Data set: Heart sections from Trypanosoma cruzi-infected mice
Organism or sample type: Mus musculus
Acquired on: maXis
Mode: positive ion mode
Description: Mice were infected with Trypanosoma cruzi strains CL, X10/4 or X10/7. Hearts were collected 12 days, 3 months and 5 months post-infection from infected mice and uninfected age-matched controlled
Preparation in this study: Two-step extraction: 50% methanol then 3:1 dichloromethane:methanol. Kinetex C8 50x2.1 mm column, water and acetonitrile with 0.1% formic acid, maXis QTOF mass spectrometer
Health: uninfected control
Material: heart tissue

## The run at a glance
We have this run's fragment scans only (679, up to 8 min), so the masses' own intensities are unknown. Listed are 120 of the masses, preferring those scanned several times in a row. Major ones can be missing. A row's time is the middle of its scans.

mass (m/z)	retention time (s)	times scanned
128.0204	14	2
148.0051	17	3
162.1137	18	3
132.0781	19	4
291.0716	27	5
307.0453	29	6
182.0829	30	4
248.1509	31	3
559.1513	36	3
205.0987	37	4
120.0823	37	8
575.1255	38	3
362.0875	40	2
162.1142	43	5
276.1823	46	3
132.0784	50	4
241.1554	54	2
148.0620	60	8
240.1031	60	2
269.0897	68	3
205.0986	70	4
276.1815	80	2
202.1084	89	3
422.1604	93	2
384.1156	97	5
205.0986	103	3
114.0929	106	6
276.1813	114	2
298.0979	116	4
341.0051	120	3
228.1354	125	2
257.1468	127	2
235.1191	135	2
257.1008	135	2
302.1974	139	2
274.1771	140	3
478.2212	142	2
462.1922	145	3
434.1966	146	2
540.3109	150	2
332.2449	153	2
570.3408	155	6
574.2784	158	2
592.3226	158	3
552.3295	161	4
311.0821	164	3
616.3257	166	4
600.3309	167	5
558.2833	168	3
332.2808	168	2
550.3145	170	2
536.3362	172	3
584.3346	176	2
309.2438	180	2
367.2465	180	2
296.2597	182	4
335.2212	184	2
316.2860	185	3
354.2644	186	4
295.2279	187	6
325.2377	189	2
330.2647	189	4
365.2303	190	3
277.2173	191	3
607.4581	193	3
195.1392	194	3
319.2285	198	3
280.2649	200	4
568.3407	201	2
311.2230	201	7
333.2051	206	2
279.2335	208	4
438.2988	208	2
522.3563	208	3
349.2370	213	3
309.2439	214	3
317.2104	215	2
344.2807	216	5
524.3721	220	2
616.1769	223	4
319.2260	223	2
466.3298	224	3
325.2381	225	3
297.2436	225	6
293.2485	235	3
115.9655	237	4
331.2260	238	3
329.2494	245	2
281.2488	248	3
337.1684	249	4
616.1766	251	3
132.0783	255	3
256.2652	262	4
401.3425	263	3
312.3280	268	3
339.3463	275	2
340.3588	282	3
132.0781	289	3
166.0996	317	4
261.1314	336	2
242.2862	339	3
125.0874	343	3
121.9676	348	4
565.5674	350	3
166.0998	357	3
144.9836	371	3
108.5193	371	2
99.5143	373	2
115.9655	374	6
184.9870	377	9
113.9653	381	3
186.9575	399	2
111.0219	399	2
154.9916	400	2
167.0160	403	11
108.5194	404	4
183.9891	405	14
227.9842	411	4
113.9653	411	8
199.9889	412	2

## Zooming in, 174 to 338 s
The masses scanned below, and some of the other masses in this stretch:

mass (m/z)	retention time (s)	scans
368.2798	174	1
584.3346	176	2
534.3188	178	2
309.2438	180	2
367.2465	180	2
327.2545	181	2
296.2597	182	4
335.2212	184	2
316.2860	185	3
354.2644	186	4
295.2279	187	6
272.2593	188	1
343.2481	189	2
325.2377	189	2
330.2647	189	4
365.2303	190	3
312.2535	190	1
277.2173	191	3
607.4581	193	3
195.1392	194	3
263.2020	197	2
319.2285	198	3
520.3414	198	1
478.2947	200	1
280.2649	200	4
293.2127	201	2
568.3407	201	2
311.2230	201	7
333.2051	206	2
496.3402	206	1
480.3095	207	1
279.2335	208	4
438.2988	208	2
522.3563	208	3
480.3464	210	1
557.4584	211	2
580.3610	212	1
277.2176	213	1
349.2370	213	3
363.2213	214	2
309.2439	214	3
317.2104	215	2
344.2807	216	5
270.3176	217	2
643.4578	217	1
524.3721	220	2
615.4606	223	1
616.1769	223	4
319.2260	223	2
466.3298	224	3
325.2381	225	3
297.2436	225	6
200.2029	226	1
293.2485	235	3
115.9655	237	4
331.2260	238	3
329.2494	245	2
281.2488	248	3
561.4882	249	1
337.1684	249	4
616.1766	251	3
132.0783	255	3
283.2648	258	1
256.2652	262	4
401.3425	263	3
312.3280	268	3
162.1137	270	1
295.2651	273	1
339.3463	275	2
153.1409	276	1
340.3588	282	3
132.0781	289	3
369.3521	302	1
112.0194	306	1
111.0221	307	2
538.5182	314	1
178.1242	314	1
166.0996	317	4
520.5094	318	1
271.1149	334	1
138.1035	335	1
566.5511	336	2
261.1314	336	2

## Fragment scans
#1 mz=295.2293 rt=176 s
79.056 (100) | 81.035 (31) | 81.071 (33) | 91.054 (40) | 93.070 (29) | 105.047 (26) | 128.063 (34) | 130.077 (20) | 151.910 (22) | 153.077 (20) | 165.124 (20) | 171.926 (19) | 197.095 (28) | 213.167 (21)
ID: Best ion formula, uncertain: C18H31O3+. Confidence 0.84.
Peak formulas, by exact mass:
- 79.056 = C6H7+
- 81.035 = C5H5O+
- 81.071 = C6H9+
- 91.054 = C7H7+
- 93.070 = C7H9+
- 213.167 = C16H21+

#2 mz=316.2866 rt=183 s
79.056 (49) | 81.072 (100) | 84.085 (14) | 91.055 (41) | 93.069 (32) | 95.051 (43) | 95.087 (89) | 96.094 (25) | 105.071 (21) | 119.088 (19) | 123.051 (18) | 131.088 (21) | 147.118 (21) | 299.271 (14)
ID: The ion is C18H38NO3+. This scan alone may not settle the call. Confidence 0.97.
Peak formulas, by exact mass:
- 79.056 = C6H7+
- 81.072 = C6H9+
- 91.055 = C7H7+
- 93.069 = C7H9+
- 95.051 = C6H7O+
- 95.087 = C7H11+
- 105.071 = C8H9+
- 119.088 = C9H11+
- 131.088 = C10H11+
- 147.118 = C11H15+

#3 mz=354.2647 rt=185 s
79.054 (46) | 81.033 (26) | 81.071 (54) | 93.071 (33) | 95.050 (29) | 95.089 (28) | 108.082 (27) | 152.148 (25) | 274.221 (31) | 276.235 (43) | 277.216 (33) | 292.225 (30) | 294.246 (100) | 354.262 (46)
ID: Likely formula C20H35NO4 ([M+H]+, ion C20H36NO4+). This scan alone may not settle the call. Confidence 0.77.
Candidates for C20H35NO4 [M+H]+, with the chance of each:
- 15% CC1C(O)CCC2CC(CCCCCCCC(O)CC(=O)O)C=CN21
- 85% none of these
Peak formulas, by exact mass:
- 79.054 = C6H7+
- 81.033 = C5H5O+
- 81.071 = C6H9+
- 93.071 = C7H9+
- 95.050 = C6H7O+
- 108.082 = C7H10N+
- 274.221 = C18H28NO+
- 276.235 = C18H30NO+ (loss of C2H6O3)
- 277.216 = C18H29O2+ (loss of C2H7NO2)
- 294.246 = C18H32NO2+ (loss of C2H4O2)

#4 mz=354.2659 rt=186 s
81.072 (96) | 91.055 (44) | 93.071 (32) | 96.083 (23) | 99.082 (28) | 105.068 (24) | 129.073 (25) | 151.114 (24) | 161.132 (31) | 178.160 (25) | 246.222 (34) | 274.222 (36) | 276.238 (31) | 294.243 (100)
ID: Likely formula C20H35NO4 ([M+H]+, ion C20H36NO4+). Confidence 0.82.
Candidates for C20H35NO4 [M+H]+, with the chance of each:
- 17% CC1C(O)CCC2CC(CCCCCCCC(O)CC(=O)O)C=CN21
- 83% none of these
Peak formulas, by exact mass:
- 81.072 = C6H9+
- 91.055 = C7H7+
- 93.071 = C7H9+
- 96.083 = C6H10N+
- 99.082 = C6H11O+
- 151.114 = C10H15O+
- 161.132 = C12H17+ (loss of C8H19NO4)
- 178.160 = C12H20N+ (loss of C8H16O4)
- 246.222 = C17H28N+ (loss of C3H8O4)
- 274.222 = C18H28NO+
- 276.238 = C18H30NO+ (loss of C2H6O3)
- 294.243 = C18H32NO2+ (loss of C2H4O2)

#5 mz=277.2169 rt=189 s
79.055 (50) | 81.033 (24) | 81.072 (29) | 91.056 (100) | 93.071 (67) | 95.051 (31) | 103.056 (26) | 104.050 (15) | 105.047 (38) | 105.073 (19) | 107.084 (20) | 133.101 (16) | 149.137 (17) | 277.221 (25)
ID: The ion is C18H29O2+. Confidence 1.00.
Peak formulas, by exact mass:
- 79.055 = C6H7+ (loss of C12H22O2)
- 81.033 = C5H5O+ (loss of C13H24O)
- 81.072 = C6H9+ (loss of C12H20O2)
- 91.056 = C7H7+ (loss of C11H22O2)
- 93.071 = C7H9+ (loss of C11H20O2)
- 95.051 = C6H7O+ (loss of C12H22O)
- 103.056 = C8H7+ (loss of C10H22O2)
- 133.101 = C10H13+ (loss of C8H16O2)
- 277.221 = precursor

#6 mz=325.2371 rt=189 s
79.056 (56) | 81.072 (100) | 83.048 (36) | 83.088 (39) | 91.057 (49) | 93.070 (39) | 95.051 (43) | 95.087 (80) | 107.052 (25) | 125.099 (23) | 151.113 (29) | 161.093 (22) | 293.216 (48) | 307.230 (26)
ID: The ion is C19H33O4+. Confidence 1.00.
Peak formulas, by exact mass:
- 79.056 = C6H7+
- 81.072 = C6H9+
- 83.048 = C5H7O+
- 93.070 = C7H9+
- 95.051 = C6H7O+
- 95.087 = C7H11+
- 151.113 = C10H15O+ (loss of C9H18O3)
- 293.216 = C18H29O3+ (loss of CH4O)
- 307.230 = C19H31O3+ (loss of H2O)

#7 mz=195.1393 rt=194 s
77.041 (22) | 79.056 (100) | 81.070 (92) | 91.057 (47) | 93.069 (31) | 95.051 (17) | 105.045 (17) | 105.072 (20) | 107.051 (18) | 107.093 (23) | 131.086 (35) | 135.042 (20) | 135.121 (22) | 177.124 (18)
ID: The ion is C12H19O2+. Confidence 0.99.
Candidates for C12H18O2 [M+H]+, with the chance of each:
- 34% Sedanolide, CCCCC1OC(=O)C2=CCCCC21
- 5% 3-(3-oxocyclohexyl)cyclohexan-1-one, O=C1CCCC(C2CCCC(=O)C2)C1
- 4% 2-hydroxytricyclo[7.2.1.02,7]dodecan-12-one, O=C1C2CCC1C1(O)CCCCC1C2
- 57% none of these
Peak formulas, by exact mass:
- 77.041 = C6H5+ (loss of C6H14O2)
- 79.056 = C6H7+ (loss of C6H12O2)
- 81.070 = C6H9+ (loss of C6H10O2)
- 91.057 = C7H7+ (loss of C5H12O2)
- 93.069 = C7H9+ (loss of C5H10O2)
- 95.051 = C6H7O+ (loss of C6H12O)
- 105.072 = C8H9+ (loss of C4H10O2)
- 107.051 = C7H7O+ (loss of C5H12O)
- 131.086 = C10H11+

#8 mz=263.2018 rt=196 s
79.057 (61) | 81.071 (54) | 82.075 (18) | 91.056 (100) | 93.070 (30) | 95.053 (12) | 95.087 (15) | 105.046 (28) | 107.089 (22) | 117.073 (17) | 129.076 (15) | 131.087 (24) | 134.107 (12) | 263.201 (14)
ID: The ion is C17H27O2+. Confidence 0.99.
Peak formulas, by exact mass:
- 79.057 = C6H7+ (loss of C11H20O2)
- 81.071 = C6H9+ (loss of C11H18O2)
- 91.056 = C7H7+ (loss of C10H20O2)
- 93.070 = C7H9+ (loss of C10H18O2)
- 95.087 = C7H11+ (loss of C10H16O2)
- 131.087 = C10H11+ (loss of C7H16O2)
- 263.201 = precursor

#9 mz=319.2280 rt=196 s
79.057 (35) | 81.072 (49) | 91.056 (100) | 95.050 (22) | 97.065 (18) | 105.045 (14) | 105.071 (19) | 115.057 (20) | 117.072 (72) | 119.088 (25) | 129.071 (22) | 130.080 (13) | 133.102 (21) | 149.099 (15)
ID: The ion is C20H31O3+. Confidence 1.00.
Peak formulas, by exact mass:
- 79.057 = C6H7+
- 81.072 = C6H9+
- 91.056 = C7H7+
- 95.050 = C6H7O+
- 97.065 = C6H9O+
- 105.071 = C8H9+
- 117.072 = C9H9+
- 119.088 = C9H11+
- 129.071 = C10H9+ (loss of C10H22O3)
- 133.102 = C10H13+ (loss of C10H18O3)
- 149.099 = C10H13O+ (loss of C10H18O2)

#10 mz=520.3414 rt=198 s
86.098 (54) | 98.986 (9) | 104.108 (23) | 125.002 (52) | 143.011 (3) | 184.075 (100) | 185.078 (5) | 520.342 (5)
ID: [M+H]+ of LPC 18:2, C26H50NO7P (rule-based lipid annotation).
Peak formulas, by exact mass:
- 86.098 = C5H12N+
- 98.986 = H4O4P+
- 104.108 = C5H14NO+
- 125.002 = C2H6O4P+
- 184.075 = C5H15NO4P+
- 520.342 = precursor

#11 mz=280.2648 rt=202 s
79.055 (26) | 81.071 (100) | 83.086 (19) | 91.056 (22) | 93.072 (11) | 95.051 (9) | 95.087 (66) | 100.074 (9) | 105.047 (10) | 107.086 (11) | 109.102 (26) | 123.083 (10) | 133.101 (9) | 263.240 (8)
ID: The ion is C18H34NO+. Confidence 0.99.
Peak formulas, by exact mass:
- 79.055 = C6H7+
- 81.071 = C6H9+ (loss of C12H25NO)
- 83.086 = C6H11+ (loss of C12H23NO)
- 91.056 = C7H7+
- 93.072 = C7H9+ (loss of C11H25NO)
- 95.051 = C6H7O+ (loss of C12H27N)
- 95.087 = C7H11+ (loss of C11H23NO)
- 107.086 = C8H11+ (loss of C10H23NO)
- 109.102 = C8H13+ (loss of C10H21NO)
- 123.083 = C8H11O+ (loss of C10H23N)
- 133.101 = C10H13+
- 263.240 = C18H31O+ (loss of NH3)

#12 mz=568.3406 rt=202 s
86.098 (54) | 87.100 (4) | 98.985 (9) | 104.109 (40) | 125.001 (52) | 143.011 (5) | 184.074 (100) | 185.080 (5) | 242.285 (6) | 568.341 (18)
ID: Level 3: LPC 22:6 | C30H50NO7P | [M+H]+. Double-bond position and branching are not determined.
Peak formulas, by exact mass:
- 86.098 = C5H12N+
- 98.985 = H4O4P+
- 104.109 = C5H14NO+
- 125.001 = C2H6O4P+
- 143.011 = C2H8O5P+
- 184.074 = C5H15NO4P+
- 242.285 = C16H36N+
- 568.341 = precursor

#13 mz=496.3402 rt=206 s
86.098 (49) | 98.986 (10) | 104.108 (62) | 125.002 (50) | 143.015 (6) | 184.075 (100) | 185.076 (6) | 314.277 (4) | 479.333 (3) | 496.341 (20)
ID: Level 3: LPC 16:0 | C24H50NO7P | [M+H]+. The spectrum gives chain length, not branching or attachment site.
Peak formulas, by exact mass:
- 86.098 = C5H12N+
- 98.986 = H4O4P+
- 104.108 = C5H14NO+
- 125.002 = C2H6O4P+
- 184.075 = C5H15NO4P+
- 496.341 = precursor

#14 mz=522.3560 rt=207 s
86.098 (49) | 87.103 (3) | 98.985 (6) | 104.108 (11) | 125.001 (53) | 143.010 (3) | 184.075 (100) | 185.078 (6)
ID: LPC 18:1, C26H52NO7P, [M+H]+; lysophosphatidylcholine by its class-specific fragments.
Peak formulas, by exact mass:
- 86.098 = C5H12N+
- 98.985 = H4O4P+
- 104.108 = C5H14NO+
- 125.001 = C2H6O4P+
- 184.075 = C5H15NO4P+

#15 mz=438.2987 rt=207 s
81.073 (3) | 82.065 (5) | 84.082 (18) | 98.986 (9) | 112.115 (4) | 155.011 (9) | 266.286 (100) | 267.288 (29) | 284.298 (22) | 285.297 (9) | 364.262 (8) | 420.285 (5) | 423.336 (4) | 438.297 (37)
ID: [M+H]+ of C21H44NO6P. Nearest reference: LPE O-16:1; the fit is partial. Compound class: ether lysophosphatidylethanolamine.
Peak formulas, by exact mass:
- 84.082 = C5H10N+
- 98.986 = H4O4P+
- 155.011 = C3H8O5P+
- 266.286 = C18H36N+ (loss of C3H9O6P)
- 284.298 = C18H38NO+ (loss of C3H7O5P)
- 364.262 = C18H39NO4P+ (loss of C3H6O2)
- 438.297 = precursor

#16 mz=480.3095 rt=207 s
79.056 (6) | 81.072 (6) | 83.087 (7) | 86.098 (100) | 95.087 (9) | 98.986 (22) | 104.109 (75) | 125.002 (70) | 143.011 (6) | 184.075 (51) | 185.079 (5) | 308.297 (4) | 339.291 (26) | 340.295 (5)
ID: The ion is C23H47NO7P+. Confidence 1.00. Class: Glycerophospholipids.
Peak formulas, by exact mass:
- 79.056 = C6H7+
- 81.072 = C6H9+
- 83.087 = C6H11+
- 86.098 = C5H12N+
- 95.087 = C7H11+
- 98.986 = H4O4P+
- 104.109 = C5H14NO+
- 125.002 = C2H6O4P+
- 143.011 = C2H8O5P+
- 184.075 = C5H15NO4P+
- 308.297 = C20H38NO+ (loss of C3H9O6P)
- 339.291 = C21H39O3+ (loss of C2H8NO4P)

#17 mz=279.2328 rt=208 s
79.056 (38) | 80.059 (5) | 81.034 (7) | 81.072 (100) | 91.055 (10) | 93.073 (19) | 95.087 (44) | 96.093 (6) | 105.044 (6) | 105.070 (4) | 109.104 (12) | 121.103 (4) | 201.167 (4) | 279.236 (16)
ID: The ion is C18H31O2+. Confidence 1.00.
Peak formulas, by exact mass:
- 79.056 = C6H7+
- 81.034 = C5H5O+ (loss of C13H26O)
- 81.072 = C6H9+ (loss of C12H22O2)
- 91.055 = C7H7+ (loss of C11H24O2)
- 95.087 = C7H11+ (loss of C11H20O2)
- 105.070 = C8H9+ (loss of C10H22O2)
- 109.104 = C8H13+ (loss of C10H18O2)
- 201.167 = C15H21+
- 279.236 = precursor

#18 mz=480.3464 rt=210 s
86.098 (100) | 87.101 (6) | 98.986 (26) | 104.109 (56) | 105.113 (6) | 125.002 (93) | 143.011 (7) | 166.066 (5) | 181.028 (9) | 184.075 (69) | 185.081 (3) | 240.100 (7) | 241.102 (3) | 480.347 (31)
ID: The ion is C24H51NO6P+. Confidence 1.00.
Peak formulas, by exact mass:
- 86.098 = C5H12N+
- 98.986 = H4O4P+
- 104.109 = C5H14NO+
- 125.002 = C2H6O4P+
- 143.011 = C2H8O5P+
- 181.028 = C5H10O5P+
- 184.075 = C5H15NO4P+
- 240.100 = C8H19NO5P+
- 480.347 = precursor

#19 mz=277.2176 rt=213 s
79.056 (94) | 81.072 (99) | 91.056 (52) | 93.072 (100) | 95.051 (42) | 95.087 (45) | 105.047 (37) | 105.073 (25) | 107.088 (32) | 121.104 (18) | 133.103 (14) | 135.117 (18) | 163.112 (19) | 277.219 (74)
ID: The ion is C18H29O2+. Confidence 1.00.
Peak formulas, by exact mass:
- 79.056 = C6H7+ (loss of C12H22O2)
- 81.072 = C6H9+ (loss of C12H20O2)
- 91.056 = C7H7+ (loss of C11H22O2)
- 93.072 = C7H9+ (loss of C11H20O2)
- 95.051 = C6H7O+ (loss of C12H22O)
- 95.087 = C7H11+ (loss of C11H18O2)
- 105.073 = C8H9+ (loss of C10H20O2)
- 107.088 = C8H11+ (loss of C10H18O2)
- 121.104 = C9H13+ (loss of C9H16O2)
- 133.103 = C10H13+ (loss of C8H16O2)
- 135.117 = C10H15+ (loss of C8H14O2)
- 163.112 = C11H15O+ (loss of C7H14O)
- 277.219 = precursor

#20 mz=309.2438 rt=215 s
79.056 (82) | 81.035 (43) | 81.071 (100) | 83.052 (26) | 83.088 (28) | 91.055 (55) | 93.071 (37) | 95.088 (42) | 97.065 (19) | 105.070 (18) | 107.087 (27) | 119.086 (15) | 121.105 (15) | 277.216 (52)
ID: The ion is C19H33O3+. Confidence 1.00. Class: Fatty Acyls.
Peak formulas, by exact mass:
- 79.056 = C6H7+
- 81.035 = C5H5O+
- 81.071 = C6H9+
- 83.088 = C6H11+
- 91.055 = C7H7+
- 93.071 = C7H9+
- 95.088 = C7H11+
- 97.065 = C6H9O+
- 105.070 = C8H9+
- 107.087 = C8H11+
- 119.086 = C9H11+ (loss of C10H22O3)
- 277.216 = C18H29O2+ (loss of CH4O)

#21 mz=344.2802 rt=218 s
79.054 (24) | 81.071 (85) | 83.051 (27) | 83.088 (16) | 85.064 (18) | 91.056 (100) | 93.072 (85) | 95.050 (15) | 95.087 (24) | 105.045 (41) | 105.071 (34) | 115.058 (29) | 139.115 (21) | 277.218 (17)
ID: The ion is C19H38NO4+. Confidence 0.92.
Peak formulas, by exact mass:
- 79.054 = C6H7+
- 81.071 = C6H9+
- 83.051 = C5H7O+
- 83.088 = C6H11+
- 91.056 = C7H7+
- 93.072 = C7H9+
- 95.050 = C6H7O+
- 95.087 = C7H11+
- 105.071 = C8H9+
- 277.218 = C18H29O2+

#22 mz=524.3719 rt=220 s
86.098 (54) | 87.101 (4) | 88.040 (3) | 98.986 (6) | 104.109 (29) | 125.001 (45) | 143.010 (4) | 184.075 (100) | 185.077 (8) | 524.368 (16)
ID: Fragments are those of a lysophosphatidylcholine. Mass fits LPC 18:0, C26H54NO7P, as [M+H]+.
Peak formulas, by exact mass:
- 86.098 = C5H12N+
- 98.986 = H4O4P+
- 104.109 = C5H14NO+
- 125.001 = C2H6O4P+
- 143.010 = C2H8O5P+
- 184.075 = C5H15NO4P+

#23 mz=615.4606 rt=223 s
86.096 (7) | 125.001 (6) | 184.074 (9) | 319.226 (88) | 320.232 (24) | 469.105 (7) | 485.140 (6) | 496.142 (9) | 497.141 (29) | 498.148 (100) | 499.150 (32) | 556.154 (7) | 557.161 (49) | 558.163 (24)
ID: Best ion formula, uncertain: C36H64NaO6+. This scan alone may not settle the call. Much of the strong signal is not assigned to this ion.

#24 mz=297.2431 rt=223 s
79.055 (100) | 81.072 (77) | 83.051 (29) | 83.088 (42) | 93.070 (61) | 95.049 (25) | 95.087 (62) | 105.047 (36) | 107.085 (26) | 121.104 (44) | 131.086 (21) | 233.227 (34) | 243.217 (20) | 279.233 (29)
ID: The ion is C18H33O3+. Confidence 1.00.
Peak formulas, by exact mass:
- 79.055 = C6H7+
- 81.072 = C6H9+
- 83.051 = C5H7O+
- 83.088 = C6H11+
- 93.070 = C7H9+
- 95.049 = C6H7O+
- 95.087 = C7H11+
- 107.085 = C8H11+ (loss of C10H22O3)
- 121.104 = C9H13+ (loss of C9H20O3)
- 131.086 = C10H11+
- 233.227 = C17H29+ (loss of CH2O2 + H2O)
- 279.233 = C18H31O2+ (loss of H2O)

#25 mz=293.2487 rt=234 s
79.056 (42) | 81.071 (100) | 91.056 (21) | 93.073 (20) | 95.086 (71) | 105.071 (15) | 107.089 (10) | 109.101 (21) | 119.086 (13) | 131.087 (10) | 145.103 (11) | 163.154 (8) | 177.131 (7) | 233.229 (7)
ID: The ion is C19H33O2+. Confidence 0.99.
Peak formulas, by exact mass:
- 79.056 = C6H7+
- 81.071 = C6H9+
- 91.056 = C7H7+
- 93.073 = C7H9+
- 95.086 = C7H11+ (loss of C12H22O2)
- 105.071 = C8H9+ (loss of C11H24O2)
- 109.101 = C8H13+ (loss of C11H20O2)
- 119.086 = C9H11+ (loss of C10H22O2)
- 131.087 = C10H11+
- 145.103 = C11H13+
- 177.131 = C12H17O+ (loss of C7H16O)
- 233.229 = C17H29+ (loss of C2H4O2)

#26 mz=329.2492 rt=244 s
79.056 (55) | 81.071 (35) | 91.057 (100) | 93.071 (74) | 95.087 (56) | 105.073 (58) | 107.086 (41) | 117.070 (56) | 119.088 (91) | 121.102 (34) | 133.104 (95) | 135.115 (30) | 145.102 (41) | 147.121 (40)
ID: The ion is C22H33O2+. Confidence 1.00.
Peak formulas, by exact mass:
- 79.056 = C6H7+
- 81.071 = C6H9+
- 91.057 = C7H7+
- 93.071 = C7H9+
- 95.087 = C7H11+
- 107.086 = C8H11+
- 117.070 = C9H9+
- 119.088 = C9H11+
- 121.102 = C9H13+
- 133.104 = C10H13+ (loss of C12H20O2)
- 145.102 = C11H13+ (loss of C11H20O2)

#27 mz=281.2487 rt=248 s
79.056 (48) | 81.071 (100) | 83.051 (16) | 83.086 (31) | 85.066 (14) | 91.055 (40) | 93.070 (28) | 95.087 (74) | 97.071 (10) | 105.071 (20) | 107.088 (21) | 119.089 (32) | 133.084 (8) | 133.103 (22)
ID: The ion is C18H33O2+. Confidence 1.00.
Peak formulas, by exact mass:
- 79.056 = C6H7+
- 81.071 = C6H9+
- 83.051 = C5H7O+ (loss of C13H26O)
- 83.086 = C6H11+ (loss of C12H22O2)
- 85.066 = C5H9O+ (loss of C13H24O)
- 91.055 = C7H7+
- 93.070 = C7H9+ (loss of C11H24O2)
- 95.087 = C7H11+ (loss of C11H22O2)
- 105.071 = C8H9+
- 107.088 = C8H11+ (loss of C10H22O2)
- 119.089 = C9H11+
- 133.103 = C10H13+

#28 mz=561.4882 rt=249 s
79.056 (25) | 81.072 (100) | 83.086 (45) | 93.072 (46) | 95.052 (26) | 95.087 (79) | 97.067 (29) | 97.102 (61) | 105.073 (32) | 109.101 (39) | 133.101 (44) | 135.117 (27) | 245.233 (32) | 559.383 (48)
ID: The ion is C36H65O4+. Confidence 1.00. Class: Fatty Acyls.
Peak formulas, by exact mass:
- 79.056 = C6H7+
- 81.072 = C6H9+
- 83.086 = C6H11+
- 93.072 = C7H9+
- 95.052 = C6H7O+
- 95.087 = C7H11+
- 97.067 = C6H9O+
- 97.102 = C7H13+
- 109.101 = C8H13+
- 133.101 = C10H13+
- 135.117 = C10H15+

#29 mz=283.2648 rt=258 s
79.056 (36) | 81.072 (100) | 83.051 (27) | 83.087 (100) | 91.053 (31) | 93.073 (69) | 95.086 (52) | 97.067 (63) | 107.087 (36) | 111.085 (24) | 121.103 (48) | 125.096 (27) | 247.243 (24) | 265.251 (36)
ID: The ion is C18H35O2+. Confidence 0.99.
Peak formulas, by exact mass:
- 79.056 = C6H7+
- 81.072 = C6H9+
- 83.051 = C5H7O+
- 83.087 = C6H11+
- 93.073 = C7H9+
- 95.086 = C7H11+ (loss of C11H24O2)
- 97.067 = C6H9O+ (loss of C12H26O)
- 107.087 = C8H11+
- 121.103 = C9H13+
- 125.096 = C8H13O+ (loss of C10H22O)
- 247.243 = C18H31+ (loss of 2 H2O)

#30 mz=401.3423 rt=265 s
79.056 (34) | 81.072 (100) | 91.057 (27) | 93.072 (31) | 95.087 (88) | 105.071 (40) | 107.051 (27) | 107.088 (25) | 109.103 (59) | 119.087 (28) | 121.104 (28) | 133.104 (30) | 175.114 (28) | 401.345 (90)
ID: Likely formula C27H44O2 ([M+H]+, ion C27H45O2+). Confidence 0.85.
Candidates for C27H44O2 [M+H]+, with the chance of each:
- 41% alfacalcidol, C=C1C(=CC=C2CCCC3(C)C2CCC3C(C)CCCC(C)C)CC(O)CC1O
- 15% 7-Oxocholesterol, CC(C)CCCC(C)C1CCC2C3C(=O)C=C4CC(O)CCC4(C)C3CCC12C
- 10% CC(C)CCCC(C)C1CCC2C3CCC4CC(=O)C(O)=CC4(C)C3CCC12C
- 6% CC(C)CCCC(C)C1CCC2C3CCC4CC=C(O)C(=O)C4(C)C3CCC12C
- 28% none of these
Peak formulas, by exact mass:
- 79.056 = C6H7+
- 81.072 = C6H9+
- 91.057 = C7H7+
- 93.072 = C7H9+
- 95.087 = C7H11+
- 105.071 = C8H9+
- 107.051 = C7H7O+
- 107.088 = C8H11+
- 109.103 = C8H13+
- 119.087 = C9H11+
- 121.104 = C9H13+
- 133.104 = C10H13+
- 175.114 = C12H15O+
- 401.345 = precursor

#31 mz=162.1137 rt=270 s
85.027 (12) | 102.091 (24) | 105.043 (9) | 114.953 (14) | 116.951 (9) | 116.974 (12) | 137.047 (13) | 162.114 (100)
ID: Best ion formula, uncertain: C7H16NO3+.

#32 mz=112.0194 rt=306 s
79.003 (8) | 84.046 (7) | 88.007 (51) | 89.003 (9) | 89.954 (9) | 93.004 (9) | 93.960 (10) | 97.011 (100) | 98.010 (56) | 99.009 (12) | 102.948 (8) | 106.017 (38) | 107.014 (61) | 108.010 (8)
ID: No annotation.

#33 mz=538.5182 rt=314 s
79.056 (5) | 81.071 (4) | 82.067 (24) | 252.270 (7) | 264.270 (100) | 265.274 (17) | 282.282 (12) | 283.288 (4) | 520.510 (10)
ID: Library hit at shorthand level: Cer 18:1;O2/16:0 | C34H67NO3 | [M+H]+. Class: ceramide.
Peak formulas, by exact mass:
- 79.056 = C6H7+
- 81.071 = C6H9+
- 82.067 = C5H8N+
- 252.270 = C17H34N+
- 264.270 = C18H34N+
- 282.282 = C18H36NO+

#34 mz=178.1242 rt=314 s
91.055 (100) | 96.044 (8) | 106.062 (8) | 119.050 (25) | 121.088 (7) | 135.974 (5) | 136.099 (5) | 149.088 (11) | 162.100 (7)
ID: The ion is C11H16NO+. Confidence 0.99.
Candidates for C11H16NO [M]+, with the chance of each:
- 20% (2-formylphenyl)methyl-trimethylazanium, C[N+](C)(C)Cc1ccccc1C=O
- 20% (4-formylphenyl)methyl-trimethylazanium, C[N+](C)(C)Cc1ccc(C=O)cc1
- 5% trimethyl-(2-oxo-1-phenylethyl)azanium, C[N+](C)(C)C(C=O)c1ccccc1
- 5% trimethyl(phenacyl)azanium, C[N+](C)(C)CC(=O)c1ccccc1
- 50% none of these
Peak formulas, by exact mass:
- 91.055 = C7H7+ (loss of C4H9NO)
- 96.044 = C5H6NO+ (loss of C6H10)
- 119.050 = C8H7O+ (loss of C3H9N)

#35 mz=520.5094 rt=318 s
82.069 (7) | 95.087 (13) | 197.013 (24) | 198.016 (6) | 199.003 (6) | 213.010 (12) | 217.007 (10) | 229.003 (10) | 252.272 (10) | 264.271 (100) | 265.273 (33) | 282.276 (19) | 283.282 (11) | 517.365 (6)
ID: Appears at about the same time as scan 33, and the two masses fit one molecule, C34H67NO3, as [M+H]+ there and [M+H-H2O]+ here. Fragments are those of a ceramide. Mass fits Cer 18:1;O2/16:0, C34H67NO3, as [M+H-H2O]+.
Peak formulas, by exact mass:
- 95.087 = C7H11+
- 252.272 = C17H34N+
- 264.271 = C18H34N+

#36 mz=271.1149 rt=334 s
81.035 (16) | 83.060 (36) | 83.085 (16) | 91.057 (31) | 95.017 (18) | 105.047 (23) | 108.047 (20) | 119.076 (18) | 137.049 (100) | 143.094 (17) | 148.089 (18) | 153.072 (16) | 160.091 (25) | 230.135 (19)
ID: Fragments with one fitting formula: 83.085 C6H11+.

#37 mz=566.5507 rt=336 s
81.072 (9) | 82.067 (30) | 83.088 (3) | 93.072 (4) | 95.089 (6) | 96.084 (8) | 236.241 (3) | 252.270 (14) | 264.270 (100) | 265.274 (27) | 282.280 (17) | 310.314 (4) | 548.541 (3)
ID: Lipid: Cer 18:1;O2/18:0 (C36H71NO3, [M+H]+).
Peak formulas, by exact mass:
- 81.072 = C6H9+
- 82.067 = C5H8N+
- 93.072 = C7H9+
- 252.270 = C17H34N+
- 264.270 = C18H34N+
- 282.280 = C18H36NO+

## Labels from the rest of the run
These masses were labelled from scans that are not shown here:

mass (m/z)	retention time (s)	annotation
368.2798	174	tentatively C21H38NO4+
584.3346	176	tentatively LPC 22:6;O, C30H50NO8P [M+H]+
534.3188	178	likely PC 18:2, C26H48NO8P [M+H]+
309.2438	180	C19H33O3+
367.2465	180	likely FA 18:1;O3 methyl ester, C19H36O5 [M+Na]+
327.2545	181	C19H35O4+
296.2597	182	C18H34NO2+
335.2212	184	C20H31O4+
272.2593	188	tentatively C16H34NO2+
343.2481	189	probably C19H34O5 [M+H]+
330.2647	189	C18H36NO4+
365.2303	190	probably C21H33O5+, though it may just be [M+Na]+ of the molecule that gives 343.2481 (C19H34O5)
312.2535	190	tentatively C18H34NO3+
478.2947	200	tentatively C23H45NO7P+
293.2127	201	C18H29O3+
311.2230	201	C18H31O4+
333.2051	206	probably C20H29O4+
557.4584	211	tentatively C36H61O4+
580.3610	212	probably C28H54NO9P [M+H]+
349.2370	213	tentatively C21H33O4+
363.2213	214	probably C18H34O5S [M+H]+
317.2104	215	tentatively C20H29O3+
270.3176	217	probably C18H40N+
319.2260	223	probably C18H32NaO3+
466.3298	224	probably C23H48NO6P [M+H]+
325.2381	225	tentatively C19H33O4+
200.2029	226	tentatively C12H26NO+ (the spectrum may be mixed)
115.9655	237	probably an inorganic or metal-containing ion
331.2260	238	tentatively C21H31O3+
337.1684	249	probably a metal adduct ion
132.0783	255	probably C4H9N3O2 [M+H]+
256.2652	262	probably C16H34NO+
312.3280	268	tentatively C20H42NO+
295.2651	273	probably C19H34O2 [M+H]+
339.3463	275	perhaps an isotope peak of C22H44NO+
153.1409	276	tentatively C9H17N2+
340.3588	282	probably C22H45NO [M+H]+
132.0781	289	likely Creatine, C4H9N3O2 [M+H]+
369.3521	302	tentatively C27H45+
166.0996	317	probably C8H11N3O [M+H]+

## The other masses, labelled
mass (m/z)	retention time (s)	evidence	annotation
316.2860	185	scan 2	probably C18H38NO3+
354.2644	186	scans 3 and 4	probably C20H35NO4 [M+H]+
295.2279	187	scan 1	tentatively C18H31O3+
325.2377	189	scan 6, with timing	probably [M+H-H2O]+ of the molecule that gives 343.2481 (C19H34O5)
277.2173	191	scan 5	C18H29O2+
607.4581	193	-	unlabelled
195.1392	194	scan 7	C12H19O2+
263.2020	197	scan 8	C17H27O2+
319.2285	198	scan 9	C20H31O3+
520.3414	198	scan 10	LPC 18:2, C26H50NO7P [M+H]+
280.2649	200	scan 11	C18H34NO+
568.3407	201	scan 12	LPC 22:6, C30H50NO7P [M+H]+
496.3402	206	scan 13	LPC 16:0, C24H50NO7P [M+H]+
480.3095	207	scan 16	C23H47NO7P+
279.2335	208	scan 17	C18H31O2+
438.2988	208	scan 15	tentatively LPE O-16:1 or an isomer, C21H44NO6P [M+H]+
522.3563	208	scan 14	LPC 18:1, C26H52NO7P [M+H]+
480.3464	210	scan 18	C24H51NO6P+
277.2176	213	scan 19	C18H29O2+
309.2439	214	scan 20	C19H33O3+
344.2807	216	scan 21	C19H38NO4+
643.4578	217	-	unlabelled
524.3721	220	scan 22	LPC 18:0, C26H54NO7P [M+H]+
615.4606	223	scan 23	tentatively C36H64NaO6+ (the spectrum may be mixed)
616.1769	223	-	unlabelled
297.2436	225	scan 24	C18H33O3+
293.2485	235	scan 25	C19H33O2+
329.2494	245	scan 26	C22H33O2+
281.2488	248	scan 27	C18H33O2+
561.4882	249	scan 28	C36H65O4+
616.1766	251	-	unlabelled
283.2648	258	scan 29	C18H35O2+
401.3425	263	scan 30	probably C27H44O2 [M+H]+
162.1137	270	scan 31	tentatively C7H16NO3+
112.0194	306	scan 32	unlabelled
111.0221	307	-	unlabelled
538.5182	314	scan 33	putatively Cer 18:1;O2/16:0, C34H67NO3 [M+H]+
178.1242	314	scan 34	C11H16NO+
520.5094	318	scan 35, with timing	probably [M+H-H2O]+ of the molecule that gives 538.5182 (putatively Cer 18:1;O2/16:0)
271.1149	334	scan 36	unlabelled
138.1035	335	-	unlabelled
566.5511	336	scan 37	Cer 18:1;O2/18:0, C36H71NO3 [M+H]+
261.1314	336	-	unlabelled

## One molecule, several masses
- At 189 s, 2 masses probably come from one molecule, C19H34O5: 343.2481 [M+H]+ and 325.2377 [M+H-H2O]+.
- At 314 s, 2 masses probably come from one molecule, putatively Cer 18:1;O2/16:0 (C34H67NO3): 538.5182 [M+H]+ and 520.5094 [M+H-H2O]+.